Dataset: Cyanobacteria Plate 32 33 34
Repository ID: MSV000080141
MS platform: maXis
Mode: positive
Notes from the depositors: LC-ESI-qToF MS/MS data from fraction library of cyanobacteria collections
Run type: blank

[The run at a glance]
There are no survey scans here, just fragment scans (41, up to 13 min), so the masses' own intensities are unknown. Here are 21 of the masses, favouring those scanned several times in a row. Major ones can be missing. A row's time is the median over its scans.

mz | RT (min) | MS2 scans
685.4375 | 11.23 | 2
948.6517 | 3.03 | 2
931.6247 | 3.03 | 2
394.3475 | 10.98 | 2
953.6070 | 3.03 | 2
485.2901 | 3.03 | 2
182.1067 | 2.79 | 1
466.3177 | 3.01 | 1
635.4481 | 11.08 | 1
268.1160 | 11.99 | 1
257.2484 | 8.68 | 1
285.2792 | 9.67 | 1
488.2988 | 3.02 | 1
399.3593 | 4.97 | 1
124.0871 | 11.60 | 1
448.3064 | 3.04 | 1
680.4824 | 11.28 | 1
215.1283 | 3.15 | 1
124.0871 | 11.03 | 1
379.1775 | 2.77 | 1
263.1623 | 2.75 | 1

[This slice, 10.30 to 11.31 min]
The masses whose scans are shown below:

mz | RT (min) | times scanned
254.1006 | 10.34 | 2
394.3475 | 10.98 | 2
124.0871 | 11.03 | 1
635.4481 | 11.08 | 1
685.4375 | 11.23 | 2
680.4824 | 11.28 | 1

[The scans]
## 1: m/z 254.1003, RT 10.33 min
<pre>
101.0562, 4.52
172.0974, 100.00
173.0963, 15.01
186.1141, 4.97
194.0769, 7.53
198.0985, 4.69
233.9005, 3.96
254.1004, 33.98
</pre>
Tentative composition C10H17NNaO5+. This scan alone may not settle the call. Estimated probability 0.71.
Ranked candidates for C10H17NO5 [M+Na]+:
2-[acetyl(2-acetyloxyethyl)amino]ethyl acetate, CC(=O)OCCN(CCOC(C)=O)C(C)=O, p=0.25
CC(=O)OC1CN2CCC(O)C2C(O)C1O, p=0.05
(2-acetamido-3-acetyloxy-2-methylpropyl) acetate, CC(=O)NC(C)(COC(C)=O)COC(C)=O, p=0.03
something else, p=0.67
Annotated peaks:
m/z 172.0974 C8H14NO3+ (C2H3NaO2 lost)
m/z 254.1004 C10H17NNaO5+ precursor

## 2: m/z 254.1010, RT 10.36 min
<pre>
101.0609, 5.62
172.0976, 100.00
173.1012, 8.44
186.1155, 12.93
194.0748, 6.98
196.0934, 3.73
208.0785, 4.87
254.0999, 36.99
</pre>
Tentative composition C10H17NNaO5+. This scan alone may not settle the call. Estimated probability 0.54.
Ranked candidates for C10H17NO5 [M+Na]+:
2-[acetyl(2-acetyloxyethyl)amino]ethyl acetate, CC(=O)OCCN(CCOC(C)=O)C(C)=O, p=0.18
CC(=O)OC1CN2CCC(O)C2C(O)C1O, p=0.03
something else, p=0.79
Annotated peaks:
m/z 172.0976 C8H14NO3+ (C2H3NaO2 lost)
m/z 254.0999 C10H17NNaO5+ precursor

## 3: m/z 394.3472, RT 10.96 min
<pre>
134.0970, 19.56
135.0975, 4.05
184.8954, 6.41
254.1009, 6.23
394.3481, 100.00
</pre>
[M+H]+ of C28H43N; best candidate, uncertain: DODPA, CC(C)(C)CC(C)(C)c1ccc(Nc2ccc(C(C)(C)CC(C)(C)C)cc2)cc1. This scan alone may not settle the call. Estimated probability 0.55.
Ranked candidates for C28H43N [M+H]+:
DODPA, CC(C)(C)CC(C)(C)c1ccc(Nc2ccc(C(C)(C)CC(C)(C)C)cc2)cc1, p=0.55
CCC(C)CC(C)(C)c1ccc(Nc2ccc(C(C)(C)CC(C)(C)C)cc2)cc1, p=0.13
CC(C)CCC(C)(C)c1ccc(Nc2ccc(C(C)(C)CC(C)(C)C)cc2)cc1, p=0.03
something else, p=0.29
Annotated peaks:
m/z 134.0970 C9H12N+
m/z 394.3481 C28H44N+ precursor

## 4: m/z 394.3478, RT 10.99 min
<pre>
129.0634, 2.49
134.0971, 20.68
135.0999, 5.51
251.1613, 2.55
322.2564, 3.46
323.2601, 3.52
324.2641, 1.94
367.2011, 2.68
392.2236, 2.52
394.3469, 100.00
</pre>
[M+H]+ of C28H43N, probably DODPA, CC(C)(C)CC(C)(C)c1ccc(Nc2ccc(C(C)(C)CC(C)(C)C)cc2)cc1. This scan alone may not settle the call. Estimated probability 0.76.
Ranked candidates for C28H43N [M+H]+:
DODPA, CC(C)(C)CC(C)(C)c1ccc(Nc2ccc(C(C)(C)CC(C)(C)C)cc2)cc1, p=0.76
CCC(C)CC(C)(C)c1ccc(Nc2ccc(C(C)(C)CC(C)(C)C)cc2)cc1, p=0.07
something else, p=0.17
Annotated peaks:
m/z 134.0971 C9H12N+
m/z 323.2601 C23H33N+•
m/z 394.3469 C28H44N+ precursor

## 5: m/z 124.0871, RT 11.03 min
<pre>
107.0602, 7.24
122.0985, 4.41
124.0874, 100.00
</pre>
C6H10N3+; most likely C6H9N3 as [M+H]+. No structure assigned. This scan alone may not settle the call. Estimated probability 0.92.
Ranked candidates for C6H9N3 [M+H]+:
benzene-1,2,4-triamine, Nc1ccc(N)c(N)c1, p=0.17
benzene-1,3,5-triamine, Nc1cc(N)cc(N)c1, p=0.10
benzene-1,2,3-triamine, Nc1cccc(N)c1N, p=0.03
something else, p=0.70
Annotated peaks:
m/z 107.0602 C6H7N2+ (NH3 lost)
m/z 124.0874 C6H10N3+ precursor

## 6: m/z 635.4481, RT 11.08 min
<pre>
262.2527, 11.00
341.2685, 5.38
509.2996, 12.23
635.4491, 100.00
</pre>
Ion formula C35H64NaO8+; adduct and structure open. This scan alone may not settle the call.

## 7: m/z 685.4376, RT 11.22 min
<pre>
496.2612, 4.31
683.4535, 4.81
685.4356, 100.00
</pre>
Tentative composition C42H63NaO4P+. Another ion of the same compound would help confirm this.

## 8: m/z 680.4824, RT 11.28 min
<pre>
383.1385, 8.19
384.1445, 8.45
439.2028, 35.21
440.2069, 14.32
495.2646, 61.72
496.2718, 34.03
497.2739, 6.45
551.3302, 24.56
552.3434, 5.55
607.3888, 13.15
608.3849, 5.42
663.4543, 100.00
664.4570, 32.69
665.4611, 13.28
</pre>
[M+NH4]+ of C42H63O4P, probably Tris(2,4-di-tert-butylphenyl)phosphate, CC(C)(C)c1ccc(OP(=O)(Oc2ccc(C(C)(C)C)cc2C(C)(C)C)Oc2ccc(C(C)(C)C)cc2C(C)(C)C)c(C(C)(C)C)c1. Estimated probability 0.83.
Ranked candidates for C42H63O4P [M+NH4]+:
Tris(2,4-di-tert-butylphenyl)phosphate, CC(C)(C)c1ccc(OP(=O)(Oc2ccc(C(C)(C)C)cc2C(C)(C)C)Oc2ccc(C(C)(C)C)cc2C(C)(C)C)c(C(C)(C)C)c1, p=0.83
something else, p=0.17
Annotated peaks:
m/z 383.1385 C22H24O4P+
m/z 439.2028 C26H32O4P+
m/z 495.2646 C30H40O4P+
m/z 496.2718 C30H41O4P+•
m/z 551.3302 C34H48O4P+
m/z 607.3888 C38H56O4P+ (C4H11N lost)
m/z 608.3849 C37H55NO4P+ (C5H12 lost)
m/z 663.4543 C42H64O4P+ (NH3 lost)

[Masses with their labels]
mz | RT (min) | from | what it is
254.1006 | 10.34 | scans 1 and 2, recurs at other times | tentatively C10H17NNaO5+ (perhaps background, or a peak's tail)
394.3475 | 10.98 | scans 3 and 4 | likely DODPA, C28H43N [M+H]+, usually a lab contaminant
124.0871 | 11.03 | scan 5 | probably C6H9N3 [M+H]+
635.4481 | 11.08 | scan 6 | probably C35H64NaO8+
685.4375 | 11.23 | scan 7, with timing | probably [M+Na]+ of the molecule that gives 680.4824 (likely Tris(2,4-di-tert-butylphenyl)phosphate), usually a lab contaminant
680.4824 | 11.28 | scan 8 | likely Tris(2,4-di-tert-butylphenyl)phosphate, C42H63O4P [M+NH4]+, usually a lab contaminant

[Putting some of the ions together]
- At 11.28 min, 2 masses probably come from one molecule, likely Tris(2,4-di-tert-butylphenyl)phosphate (C42H63O4P), usually a lab contaminant: 680.4824 [M+NH4]+ and 685.4375 [M+Na]+.